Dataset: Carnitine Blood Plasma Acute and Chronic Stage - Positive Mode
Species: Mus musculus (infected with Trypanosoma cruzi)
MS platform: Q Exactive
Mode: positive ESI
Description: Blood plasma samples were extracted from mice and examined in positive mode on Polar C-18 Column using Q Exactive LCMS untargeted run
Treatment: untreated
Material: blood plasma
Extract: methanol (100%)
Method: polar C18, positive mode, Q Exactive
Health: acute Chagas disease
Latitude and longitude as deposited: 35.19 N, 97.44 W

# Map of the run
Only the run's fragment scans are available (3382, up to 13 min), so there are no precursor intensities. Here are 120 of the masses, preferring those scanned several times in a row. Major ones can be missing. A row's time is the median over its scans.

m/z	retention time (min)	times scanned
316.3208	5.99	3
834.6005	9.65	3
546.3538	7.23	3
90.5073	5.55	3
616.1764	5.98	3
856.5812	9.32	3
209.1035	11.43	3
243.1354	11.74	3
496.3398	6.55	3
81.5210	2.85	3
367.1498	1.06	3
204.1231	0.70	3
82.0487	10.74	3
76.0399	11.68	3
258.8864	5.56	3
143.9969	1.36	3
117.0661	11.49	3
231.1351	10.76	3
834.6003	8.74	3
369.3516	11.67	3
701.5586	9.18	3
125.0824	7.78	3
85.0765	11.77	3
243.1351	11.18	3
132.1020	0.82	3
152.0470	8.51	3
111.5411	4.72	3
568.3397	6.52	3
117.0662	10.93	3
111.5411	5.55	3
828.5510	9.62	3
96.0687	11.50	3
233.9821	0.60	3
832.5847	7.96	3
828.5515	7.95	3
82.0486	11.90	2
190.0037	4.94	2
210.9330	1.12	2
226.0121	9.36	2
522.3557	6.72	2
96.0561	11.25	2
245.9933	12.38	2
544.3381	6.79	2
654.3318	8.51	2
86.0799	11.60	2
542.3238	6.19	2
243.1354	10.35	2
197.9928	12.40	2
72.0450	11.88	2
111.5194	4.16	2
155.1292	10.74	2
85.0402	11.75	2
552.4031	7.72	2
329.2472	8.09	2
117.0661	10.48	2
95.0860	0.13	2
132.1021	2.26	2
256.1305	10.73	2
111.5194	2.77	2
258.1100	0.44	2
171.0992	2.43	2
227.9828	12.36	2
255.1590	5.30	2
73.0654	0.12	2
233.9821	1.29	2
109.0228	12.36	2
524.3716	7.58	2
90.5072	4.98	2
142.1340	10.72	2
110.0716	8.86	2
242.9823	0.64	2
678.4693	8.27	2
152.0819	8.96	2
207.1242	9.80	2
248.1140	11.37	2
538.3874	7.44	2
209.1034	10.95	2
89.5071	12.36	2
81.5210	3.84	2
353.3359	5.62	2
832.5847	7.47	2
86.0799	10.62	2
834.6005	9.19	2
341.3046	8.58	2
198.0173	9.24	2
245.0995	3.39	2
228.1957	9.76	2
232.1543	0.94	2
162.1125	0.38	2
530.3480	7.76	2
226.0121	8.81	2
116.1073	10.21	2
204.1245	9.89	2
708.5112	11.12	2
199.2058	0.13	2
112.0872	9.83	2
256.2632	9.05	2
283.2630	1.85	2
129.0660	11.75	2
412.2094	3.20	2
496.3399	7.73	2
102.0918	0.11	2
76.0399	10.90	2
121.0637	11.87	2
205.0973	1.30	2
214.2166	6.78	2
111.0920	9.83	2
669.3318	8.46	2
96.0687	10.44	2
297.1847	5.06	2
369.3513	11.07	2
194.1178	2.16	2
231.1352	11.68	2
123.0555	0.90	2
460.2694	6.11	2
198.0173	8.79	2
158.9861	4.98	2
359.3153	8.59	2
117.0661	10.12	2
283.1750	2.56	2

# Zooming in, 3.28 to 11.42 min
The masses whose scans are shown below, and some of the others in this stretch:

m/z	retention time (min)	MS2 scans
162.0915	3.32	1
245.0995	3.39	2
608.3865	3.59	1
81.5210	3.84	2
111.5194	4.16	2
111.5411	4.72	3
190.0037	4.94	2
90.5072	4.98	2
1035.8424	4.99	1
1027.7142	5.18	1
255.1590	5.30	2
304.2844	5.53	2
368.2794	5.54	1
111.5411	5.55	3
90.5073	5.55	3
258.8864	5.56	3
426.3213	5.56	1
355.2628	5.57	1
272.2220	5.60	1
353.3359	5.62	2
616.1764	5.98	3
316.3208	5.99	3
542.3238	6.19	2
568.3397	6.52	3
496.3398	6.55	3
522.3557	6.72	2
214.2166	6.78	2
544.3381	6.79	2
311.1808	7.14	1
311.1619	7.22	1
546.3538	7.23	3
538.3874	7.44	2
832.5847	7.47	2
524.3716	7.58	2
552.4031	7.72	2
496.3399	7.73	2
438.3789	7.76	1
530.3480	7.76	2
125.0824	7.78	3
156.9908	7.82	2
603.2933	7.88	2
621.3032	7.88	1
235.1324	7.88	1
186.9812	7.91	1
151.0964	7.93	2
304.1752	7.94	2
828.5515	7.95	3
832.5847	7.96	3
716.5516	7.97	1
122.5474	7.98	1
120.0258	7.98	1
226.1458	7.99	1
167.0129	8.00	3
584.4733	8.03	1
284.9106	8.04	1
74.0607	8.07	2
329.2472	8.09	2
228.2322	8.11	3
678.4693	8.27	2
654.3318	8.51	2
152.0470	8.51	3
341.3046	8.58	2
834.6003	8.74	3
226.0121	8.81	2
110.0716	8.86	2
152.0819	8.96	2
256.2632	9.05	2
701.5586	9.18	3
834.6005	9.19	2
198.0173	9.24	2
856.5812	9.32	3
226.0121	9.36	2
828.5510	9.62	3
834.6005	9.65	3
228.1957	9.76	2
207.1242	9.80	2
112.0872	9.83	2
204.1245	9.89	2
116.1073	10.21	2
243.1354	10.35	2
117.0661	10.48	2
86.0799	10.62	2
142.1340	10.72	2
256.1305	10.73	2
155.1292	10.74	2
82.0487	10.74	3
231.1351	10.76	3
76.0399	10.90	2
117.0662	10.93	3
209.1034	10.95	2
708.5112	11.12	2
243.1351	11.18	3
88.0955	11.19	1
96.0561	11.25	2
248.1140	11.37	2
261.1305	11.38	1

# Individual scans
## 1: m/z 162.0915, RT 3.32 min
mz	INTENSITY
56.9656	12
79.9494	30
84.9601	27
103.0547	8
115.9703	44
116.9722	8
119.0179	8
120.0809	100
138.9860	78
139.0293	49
Best ion formula, uncertain: C10H12NO+. Possibly formed in the source. Much of the strong signal is not assigned to this ion.

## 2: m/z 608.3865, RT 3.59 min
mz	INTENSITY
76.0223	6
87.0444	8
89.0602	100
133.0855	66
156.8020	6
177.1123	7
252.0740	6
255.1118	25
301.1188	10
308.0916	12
By mass alone: 89.0602 C4H9O2+, 87.0444 C4H7O2+. No formula scored well. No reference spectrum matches.

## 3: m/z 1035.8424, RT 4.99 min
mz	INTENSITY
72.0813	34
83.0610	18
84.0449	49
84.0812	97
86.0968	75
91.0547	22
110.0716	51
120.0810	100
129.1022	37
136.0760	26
By mass alone: 136.0760 C8H10NO+, 120.0810 C8H10N+, 110.0716 C5H8N3+, 91.0547 C7H7+, 86.0968 C5H12N+, 84.0812 C5H10N+, 84.0449 C4H6NO+, 83.0610 C4H7N2+, 72.0813 C4H10N+. No formula scored well. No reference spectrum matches.

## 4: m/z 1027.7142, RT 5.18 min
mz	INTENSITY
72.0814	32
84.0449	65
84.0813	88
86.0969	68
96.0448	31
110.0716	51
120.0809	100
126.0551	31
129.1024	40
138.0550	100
By mass alone: 129.1024 C6H13N2O+, 120.0809 C8H10N+, 110.0716 C5H8N3+, 96.0448 C5H6NO+, 86.0969 C5H12N+, 84.0813 C5H10N+, 84.0449 C4H6NO+, 72.0814 C4H10N+. No formula scored well. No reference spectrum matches.

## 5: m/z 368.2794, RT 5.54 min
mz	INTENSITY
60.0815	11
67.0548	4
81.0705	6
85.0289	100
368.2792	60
Fragments are those of a acylcarnitine. Mass fits CAR 14:2, C21H37NO4, as [M+H]+.
Fragment ions: m/z 368.2792 C21H38NO4+ precursor; m/z 85.0289 C4H5O2+; m/z 81.0705 C6H9+; m/z 67.0548 C5H7+; m/z 60.0815 C3H10N+

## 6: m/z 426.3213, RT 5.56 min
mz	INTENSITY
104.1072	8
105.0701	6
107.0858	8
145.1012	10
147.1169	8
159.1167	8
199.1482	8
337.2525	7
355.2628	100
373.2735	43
Composition C24H44NO5+; not identified further. Confidence 1.00. Likely class: Steroids and steroid derivatives.
Fragment ions: m/z 373.2735 C24H37O3+; m/z 355.2628 C24H35O2+; m/z 337.2525 C24H33O+; m/z 199.1482 C15H19+; m/z 159.1167 C12H15+; m/z 147.1169 C11H15+; m/z 145.1012 C11H13+; m/z 107.0858 C8H11+; m/z 105.0701 C8H9+

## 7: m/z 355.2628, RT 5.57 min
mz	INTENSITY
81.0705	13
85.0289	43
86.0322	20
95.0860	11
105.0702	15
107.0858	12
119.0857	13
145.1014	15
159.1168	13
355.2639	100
Composition C24H35O2+; not identified further. Confidence 1.00. Likely class: Steroids and steroid derivatives. Possibly formed in the source.
Fragment ions: m/z 355.2639 C24H35O2+ precursor; m/z 159.1168 C12H15+; m/z 145.1014 C11H13+; m/z 119.0857 C9H11+; m/z 107.0858 C8H11+; m/z 105.0702 C8H9+; m/z 95.0860 C7H11+; m/z 85.0289 C4H5O2+; m/z 81.0705 C6H9+

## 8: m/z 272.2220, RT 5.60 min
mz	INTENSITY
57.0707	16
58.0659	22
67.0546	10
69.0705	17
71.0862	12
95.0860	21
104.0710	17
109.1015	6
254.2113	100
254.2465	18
Ion C15H30NO3+, likely [M+H]+ of C15H29NO3; structure open. Confidence 0.72.
Ranked candidates for C15H29NO3 [M+H]+: 15-amino-15-oxopentadecanoic acid, NC(=O)CCCCCCCCCCCCCC(=O)O (in silico): 0.11; N-Dodecanoyl-N-methylglycine, CCCCCCCCCCCC(=O)N(C)CC(=O)O: 0.06; something else: 0.83
Fragment ions: m/z 254.2113 C15H28NO2+; m/z 109.1015 C8H13+; m/z 104.0710 C4H10NO2+; m/z 95.0860 C7H11+; m/z 71.0862 C5H11+; m/z 69.0705 C5H9+; m/z 67.0546 C5H7+; m/z 58.0659 C3H8N+; m/z 57.0707 C4H9+

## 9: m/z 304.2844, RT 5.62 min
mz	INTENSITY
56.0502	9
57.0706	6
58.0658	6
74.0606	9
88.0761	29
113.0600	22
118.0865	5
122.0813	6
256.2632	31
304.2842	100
Composition C17H38NO3+; not identified further. Confidence 0.99. Likely class: Organonitrogen compounds.
Fragment ions: m/z 304.2842 C17H38NO3+ precursor; m/z 256.2632 C16H34NO+; m/z 122.0813 C4H12NO3+; m/z 118.0865 C5H12NO2+; m/z 113.0600 C6H9O2+; m/z 88.0761 C4H10NO+; m/z 74.0606 C3H8NO+; m/z 58.0658 C3H8N+; m/z 57.0706 C4H9+; m/z 56.0502 C3H6N+

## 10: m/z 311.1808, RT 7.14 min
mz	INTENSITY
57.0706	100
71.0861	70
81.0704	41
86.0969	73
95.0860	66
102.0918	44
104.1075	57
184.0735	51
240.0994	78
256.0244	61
By mass alone: 104.1075 C5H14NO+, 102.0918 C5H12NO+, 95.0860 C7H11+, 86.0969 C5H12N+, 81.0704 C6H9+, 71.0861 C5H11+, 57.0706 C4H9+. Tentative formulas, best first: C12H27N2O7+, score 0.23. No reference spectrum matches.

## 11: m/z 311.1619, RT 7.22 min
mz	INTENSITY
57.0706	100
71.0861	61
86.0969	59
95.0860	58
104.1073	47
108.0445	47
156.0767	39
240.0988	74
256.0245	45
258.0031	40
By mass alone: 108.0445 C6H6NO+, 104.1073 C5H14NO+, 95.0860 C7H11+, 86.0969 C5H12N+, 71.0861 C5H11+, 57.0706 C4H9+. No formula scored well. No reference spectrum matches.

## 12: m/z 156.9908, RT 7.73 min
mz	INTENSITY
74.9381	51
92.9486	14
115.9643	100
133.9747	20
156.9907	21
Likely inorganic or metal-containing ion. Confidence 0.80.

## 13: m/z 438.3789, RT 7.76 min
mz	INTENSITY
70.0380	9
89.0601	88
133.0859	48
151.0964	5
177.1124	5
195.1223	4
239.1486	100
Ion C23H52NO6+, likely [M+NH4]+ of C23H48O6; structure open. Confidence 0.89. Likely class: Organooxygen compounds.
Ranked candidates for C23H48O6 [M+NH4]+: 2-[2-[2-[2-(2-tridecoxyethoxy)ethoxy]ethoxy]ethoxy]ethanol, CCCCCCCCCCCCCOCCOCCOCCOCCOCCO: 0.20; CCCCCCCCCCCC(C)OCCOCCOCCOCCOCCO (in silico): 0.11; something else: 0.69
Fragment ions: m/z 239.1486 C10H23O6+; m/z 195.1223 C8H19O5+; m/z 151.0964 C6H15O4+

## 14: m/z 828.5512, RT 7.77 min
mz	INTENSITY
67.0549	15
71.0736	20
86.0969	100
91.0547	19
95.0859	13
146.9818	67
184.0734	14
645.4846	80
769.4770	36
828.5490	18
Ion C46H80NNaO8P+, likely [M+Na]+ of C46H80NO8P; structure open. Confidence 0.84. Likely class: Glycerophospholipids.
Fragment ions: m/z 828.5490 C46H80NNaO8P+ precursor; m/z 769.4770 C43H71NaO8P+; m/z 146.9818 C2H5NaO4P+; m/z 95.0859 C7H11+; m/z 91.0547 C7H7+; m/z 86.0969 C5H12N+; m/z 67.0549 C5H7+

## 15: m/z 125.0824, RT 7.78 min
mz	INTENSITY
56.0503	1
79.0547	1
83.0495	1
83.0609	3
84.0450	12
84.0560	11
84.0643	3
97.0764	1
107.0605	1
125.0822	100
By mass alone: 97.0764 C5H9N2+, 84.0560 C3H6N3+, 84.0450 C4H6NO+, 83.0609 C4H7N2+, 83.0495 C5H7O+, 79.0547 C6H7+, 56.0503 C3H6N+. No formula scored well. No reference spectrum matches.

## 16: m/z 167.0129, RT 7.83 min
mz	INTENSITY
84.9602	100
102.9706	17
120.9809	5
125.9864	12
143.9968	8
Likely inorganic or metal-containing ion. Confidence 0.80.

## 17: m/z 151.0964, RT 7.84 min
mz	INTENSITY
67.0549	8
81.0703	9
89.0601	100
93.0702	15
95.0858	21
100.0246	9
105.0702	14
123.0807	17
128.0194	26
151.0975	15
Likely Triethylene glycol, OCCOCCOCCO (C6H14O4, [M+H]+). Confidence 0.76. Likely class: Organooxygen compounds.
Ranked candidates for C6H14O4 [M+H]+: Triethylene glycol, OCCOCCOCCO: 0.76; something else: 0.24
Fragment ions: m/z 151.0975 C6H15O4+ precursor; m/z 89.0601 C4H9O2+; m/z 67.0549 C5H7+

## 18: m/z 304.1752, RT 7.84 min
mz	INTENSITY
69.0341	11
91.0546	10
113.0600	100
Likely C=C(C)C(=O)OCCOCCOCCOC(=O)C(=C)C (C14H22O6, [M+NH4]+). Confidence 0.75. Likely class: Carboxylic acids and derivatives.
Ranked candidates for C14H22O6 [M+NH4]+: C=C(C)C(=O)OCCOCCOCCOC(=O)C(=C)C: 0.75; something else: 0.25
Fragment ions: m/z 113.0600 C6H9O2+; m/z 91.0546 C7H7+; m/z 69.0341 C4H5O+

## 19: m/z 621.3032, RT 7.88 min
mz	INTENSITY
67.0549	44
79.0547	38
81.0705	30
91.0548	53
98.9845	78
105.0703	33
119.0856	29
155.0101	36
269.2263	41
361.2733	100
Tentatively the lipid LPI 20:4 (C29H49O12P, [M+H]+). Confidence 0.63.
Fragment ions: m/z 361.2733 C23H37O3+; m/z 269.2263 C20H29+; m/z 155.0101 C3H8O5P+; m/z 119.0856 C9H11+; m/z 105.0703 C8H9+; m/z 98.9845 H4O4P+; m/z 91.0548 C7H7+; m/z 81.0705 C6H9+; m/z 79.0547 C6H7+; m/z 67.0549 C5H7+

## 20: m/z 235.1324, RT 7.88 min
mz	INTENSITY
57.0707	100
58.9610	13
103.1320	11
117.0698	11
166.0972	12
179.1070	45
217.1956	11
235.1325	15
Best ion formula, uncertain: C14H19O3+. This scan alone may not settle the call. Confidence 0.87.
Fragment ions: m/z 235.1325 C14H19O3+ precursor; m/z 179.1070 C11H15O2+; m/z 117.0698 C9H9+; m/z 57.0707 C4H9+

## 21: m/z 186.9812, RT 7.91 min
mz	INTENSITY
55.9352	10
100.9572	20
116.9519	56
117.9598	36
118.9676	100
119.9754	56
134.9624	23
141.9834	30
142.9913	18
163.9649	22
Likely inorganic or metal-containing ion. Confidence 0.80.

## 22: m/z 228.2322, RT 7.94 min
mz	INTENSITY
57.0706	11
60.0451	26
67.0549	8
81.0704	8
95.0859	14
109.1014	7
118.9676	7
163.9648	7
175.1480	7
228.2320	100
Ion C14H30NO+, likely [M+H]+ of C14H29NO; structure open. Confidence 0.85.
Ranked candidates for C14H29NO [M+H]+: N-dodecylacetamide, CCCCCCCCCCCCNC(C)=O: 0.47; something else: 0.53
Fragment ions: m/z 228.2320 C14H30NO+ precursor; m/z 109.1014 C8H13+; m/z 95.0859 C7H11+; m/z 81.0704 C6H9+; m/z 67.0549 C5H7+; m/z 60.0451 C2H6NO+; m/z 57.0706 C4H9+

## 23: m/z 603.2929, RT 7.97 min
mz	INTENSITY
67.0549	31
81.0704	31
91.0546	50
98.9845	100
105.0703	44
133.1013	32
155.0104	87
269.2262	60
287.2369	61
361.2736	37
Appears at about the same time as scan 19, and the two masses fit one molecule, C29H49O12P, as [M+H]+ there and [M+H-H2O]+ here. So this ion is probably C29H48O11P+.
Fragment ions: m/z 361.2736 C23H37O3+; m/z 287.2369 C20H31O+; m/z 269.2262 C20H29+; m/z 155.0104 C3H8O5P+; m/z 133.1013 C10H13+; m/z 105.0703 C8H9+; m/z 98.9845 H4O4P+; m/z 91.0546 C7H7+; m/z 81.0704 C6H9+; m/z 67.0549 C5H7+

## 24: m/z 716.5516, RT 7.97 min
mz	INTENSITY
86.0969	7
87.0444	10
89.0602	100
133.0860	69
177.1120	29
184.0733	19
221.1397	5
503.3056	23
Ion C36H78NO12+, likely [M+NH4]+ of C36H74O12; structure open. Confidence 0.75. Likely class: Organooxygen compounds.
Ranked candidates for C36H74O12 [M+NH4]+: CCCCCCCCCCCCCCOCCOCCOCCOCCOCCOCCOCCOCCOCCOCCOCCO: 0.46; something else: 0.54
Fragment ions: m/z 503.3056 C22H47O12+; m/z 221.1397 C10H21O5+; m/z 177.1120 C8H17O4+; m/z 133.0860 C6H13O3+; m/z 89.0602 C4H9O2+; m/z 87.0444 C4H7O2+

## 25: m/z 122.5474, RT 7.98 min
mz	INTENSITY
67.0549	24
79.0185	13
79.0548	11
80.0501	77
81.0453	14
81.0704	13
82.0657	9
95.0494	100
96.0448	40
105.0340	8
No formula scored well. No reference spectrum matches.

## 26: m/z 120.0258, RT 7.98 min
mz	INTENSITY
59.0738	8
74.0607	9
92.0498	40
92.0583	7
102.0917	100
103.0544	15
No formula scored well. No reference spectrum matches.

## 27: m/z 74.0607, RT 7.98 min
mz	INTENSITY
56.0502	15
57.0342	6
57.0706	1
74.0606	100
Best ion formula, uncertain: C3H8NO+. Confidence 0.89.
Ranked candidates for C3H7NO [M+H]+: 2-aminoprop-2-en-1-ol, C=C(N)CO: 0.15; N-Methylacetamide, CNC(C)=O: 0.11; Propanamide, CCC(N)=O: 0.09; 3-aminoprop-2-en-1-ol, NC=CCO: 0.08; Aminoacetone, CC(=O)CN: 0.07; something else: 0.50
Fragment ions: m/z 74.0606 C3H8NO+ precursor; m/z 57.0342 C3H5O+; m/z 56.0502 C3H6N+

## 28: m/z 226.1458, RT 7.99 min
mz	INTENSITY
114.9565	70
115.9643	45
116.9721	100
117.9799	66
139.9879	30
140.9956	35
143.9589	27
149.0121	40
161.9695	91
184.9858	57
No formula scored well. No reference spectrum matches.

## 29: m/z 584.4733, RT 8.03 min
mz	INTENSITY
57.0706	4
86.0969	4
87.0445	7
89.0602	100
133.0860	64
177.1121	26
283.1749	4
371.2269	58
Tentatively CCCCCCCCCCCCCCOCCOCCOCCOCCOCCOCCOCCOCCO or a related isomer (C30H62O9, [M+NH4]+). Confidence 0.59. Likely class: Organooxygen compounds.
Fragment ions: m/z 283.1749 C12H27O7+; m/z 177.1121 C8H17O4+; m/z 133.0860 C6H13O3+; m/z 89.0602 C4H9O2+; m/z 87.0445 C4H7O2+; m/z 57.0706 C4H9+

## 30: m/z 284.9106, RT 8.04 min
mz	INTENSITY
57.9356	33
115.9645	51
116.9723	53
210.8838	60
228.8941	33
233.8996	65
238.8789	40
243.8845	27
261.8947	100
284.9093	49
Likely inorganic or metal-containing ion. Confidence 0.80.

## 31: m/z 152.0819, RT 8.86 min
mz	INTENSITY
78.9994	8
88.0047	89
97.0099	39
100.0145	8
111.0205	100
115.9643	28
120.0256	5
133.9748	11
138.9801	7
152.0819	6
Best ion formula, uncertain: C7H10N3O+. This spectrum alone may not be enough to confirm it. Much of the strong signal is not assigned to this ion.

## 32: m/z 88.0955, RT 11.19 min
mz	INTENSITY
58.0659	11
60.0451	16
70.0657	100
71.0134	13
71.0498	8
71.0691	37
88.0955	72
No formula scored well. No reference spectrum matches.

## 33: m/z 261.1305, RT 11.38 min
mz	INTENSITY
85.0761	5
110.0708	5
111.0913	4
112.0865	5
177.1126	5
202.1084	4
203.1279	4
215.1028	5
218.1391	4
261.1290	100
By mass alone: 112.0865 C5H10N3+, 111.0913 C6H11N2+, 85.0761 C4H9N2+. No formula scored well. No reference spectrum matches.

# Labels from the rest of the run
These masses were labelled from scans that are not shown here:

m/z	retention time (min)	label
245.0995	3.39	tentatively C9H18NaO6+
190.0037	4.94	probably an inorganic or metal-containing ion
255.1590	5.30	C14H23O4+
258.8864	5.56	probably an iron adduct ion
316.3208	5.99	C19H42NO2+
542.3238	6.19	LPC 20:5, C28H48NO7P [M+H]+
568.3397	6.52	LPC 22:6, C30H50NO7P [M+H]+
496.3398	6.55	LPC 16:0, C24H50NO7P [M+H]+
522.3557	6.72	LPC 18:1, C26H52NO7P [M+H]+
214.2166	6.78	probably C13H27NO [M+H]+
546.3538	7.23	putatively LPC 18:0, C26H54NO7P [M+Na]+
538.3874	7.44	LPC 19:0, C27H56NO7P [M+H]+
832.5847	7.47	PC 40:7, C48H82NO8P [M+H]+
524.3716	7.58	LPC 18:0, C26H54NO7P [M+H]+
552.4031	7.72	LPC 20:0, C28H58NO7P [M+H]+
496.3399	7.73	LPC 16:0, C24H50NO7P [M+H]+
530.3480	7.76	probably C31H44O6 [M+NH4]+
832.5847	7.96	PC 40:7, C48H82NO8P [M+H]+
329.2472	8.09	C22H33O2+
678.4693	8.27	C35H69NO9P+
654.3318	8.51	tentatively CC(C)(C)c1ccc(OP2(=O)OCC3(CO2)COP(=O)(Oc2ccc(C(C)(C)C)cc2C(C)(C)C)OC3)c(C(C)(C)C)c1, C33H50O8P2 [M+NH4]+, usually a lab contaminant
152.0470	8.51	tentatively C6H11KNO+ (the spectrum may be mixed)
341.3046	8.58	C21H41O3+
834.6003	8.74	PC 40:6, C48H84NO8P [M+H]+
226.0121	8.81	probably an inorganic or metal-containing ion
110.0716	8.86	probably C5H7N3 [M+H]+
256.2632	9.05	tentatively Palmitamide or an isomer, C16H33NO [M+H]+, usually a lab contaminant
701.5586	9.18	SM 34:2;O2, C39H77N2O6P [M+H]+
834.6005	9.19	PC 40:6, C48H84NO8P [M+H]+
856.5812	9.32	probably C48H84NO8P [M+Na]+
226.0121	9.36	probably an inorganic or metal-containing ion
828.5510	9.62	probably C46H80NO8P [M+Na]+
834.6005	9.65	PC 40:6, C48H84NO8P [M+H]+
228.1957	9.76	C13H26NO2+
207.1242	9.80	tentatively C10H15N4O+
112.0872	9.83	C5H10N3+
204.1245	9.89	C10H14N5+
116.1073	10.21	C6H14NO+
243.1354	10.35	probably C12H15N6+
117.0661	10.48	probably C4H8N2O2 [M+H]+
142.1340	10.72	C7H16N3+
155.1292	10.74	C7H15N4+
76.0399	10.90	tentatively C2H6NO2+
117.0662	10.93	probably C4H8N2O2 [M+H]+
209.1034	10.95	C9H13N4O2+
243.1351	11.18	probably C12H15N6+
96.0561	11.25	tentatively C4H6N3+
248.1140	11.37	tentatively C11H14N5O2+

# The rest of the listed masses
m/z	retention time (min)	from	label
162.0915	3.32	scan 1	tentatively C10H12NO+ (the spectrum may be mixed)
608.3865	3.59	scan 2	unlabelled
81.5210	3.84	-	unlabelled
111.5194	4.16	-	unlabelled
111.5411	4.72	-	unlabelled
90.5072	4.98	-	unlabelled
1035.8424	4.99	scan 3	unlabelled
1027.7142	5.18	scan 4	unlabelled
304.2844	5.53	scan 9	C17H38NO3+
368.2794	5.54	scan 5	CAR 14:2, C21H37NO4 [M+H]+
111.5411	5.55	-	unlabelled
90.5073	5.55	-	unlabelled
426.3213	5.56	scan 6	C24H44NO5+
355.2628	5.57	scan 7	C24H35O2+
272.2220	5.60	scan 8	probably C15H29NO3 [M+H]+
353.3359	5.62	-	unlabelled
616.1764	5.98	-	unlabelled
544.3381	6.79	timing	probably [M+Na]+ of the molecule that gives 522.3557 (LPC 18:1)
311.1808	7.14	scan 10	unlabelled
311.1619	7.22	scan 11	unlabelled
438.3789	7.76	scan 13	probably C23H48O6 [M+NH4]+, in a PEG-type series, so probably a contaminant
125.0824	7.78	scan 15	unlabelled
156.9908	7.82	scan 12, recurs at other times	probably an inorganic or metal-containing ion (perhaps background, or a peak's tail)
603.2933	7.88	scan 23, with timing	probably [M+H-H2O]+ of the molecule that gives 621.3032 (tentatively LPI 20:4)
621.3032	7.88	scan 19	tentatively LPI 20:4, C29H49O12P [M+H]+
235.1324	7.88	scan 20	tentatively C14H19O3+
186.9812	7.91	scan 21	probably an inorganic or metal-containing ion
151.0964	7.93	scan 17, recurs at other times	likely Triethylene glycol, C6H14O4 [M+H]+, usually a lab contaminant (perhaps background, or a peak's tail)
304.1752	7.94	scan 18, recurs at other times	likely C=C(C)C(=O)OCCOCCOCCOC(=O)C(=C)C, C14H22O6 [M+NH4]+, usually a lab contaminant (perhaps background, or a peak's tail)
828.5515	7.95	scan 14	probably C46H80NO8P [M+Na]+
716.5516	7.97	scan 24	probably C36H74O12 [M+NH4]+, in a PEG-type series, so probably a contaminant
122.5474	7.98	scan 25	unlabelled
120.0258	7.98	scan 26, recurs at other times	unlabelled (perhaps background, or a peak's tail)
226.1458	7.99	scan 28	unlabelled
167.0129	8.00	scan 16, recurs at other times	probably an inorganic or metal-containing ion (perhaps background, or a peak's tail)
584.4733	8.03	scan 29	tentatively CCCCCCCCCCCCCCOCCOCCOCCOCCOCCOCCOCCOCCO or an isomer, C30H62O9 [M+NH4]+, usually a lab contaminant
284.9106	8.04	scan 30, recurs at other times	probably an inorganic or metal-containing ion (perhaps background, or a peak's tail)
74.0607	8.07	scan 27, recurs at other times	tentatively C3H8NO+ (perhaps background, or a peak's tail)
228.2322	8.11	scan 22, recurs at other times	probably C14H29NO [M+H]+ (perhaps background, or a peak's tail)
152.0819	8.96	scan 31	tentatively C7H10N3O+ (the spectrum may be mixed)
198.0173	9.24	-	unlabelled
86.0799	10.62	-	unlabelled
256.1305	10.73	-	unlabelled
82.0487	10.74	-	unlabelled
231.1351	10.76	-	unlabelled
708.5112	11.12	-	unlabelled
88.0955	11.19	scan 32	unlabelled
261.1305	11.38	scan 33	unlabelled

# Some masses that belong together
- At 6.72 min, 2 masses probably come from one molecule, LPC 18:1 (C26H52NO7P): 522.3557 [M+H]+ and 544.3381 [M+Na]+.
- At 7.88 min, 2 masses probably come from one molecule, tentatively LPI 20:4 (C29H49O12P): 621.3032 [M+H]+ and 603.2933 [M+H-H2O]+.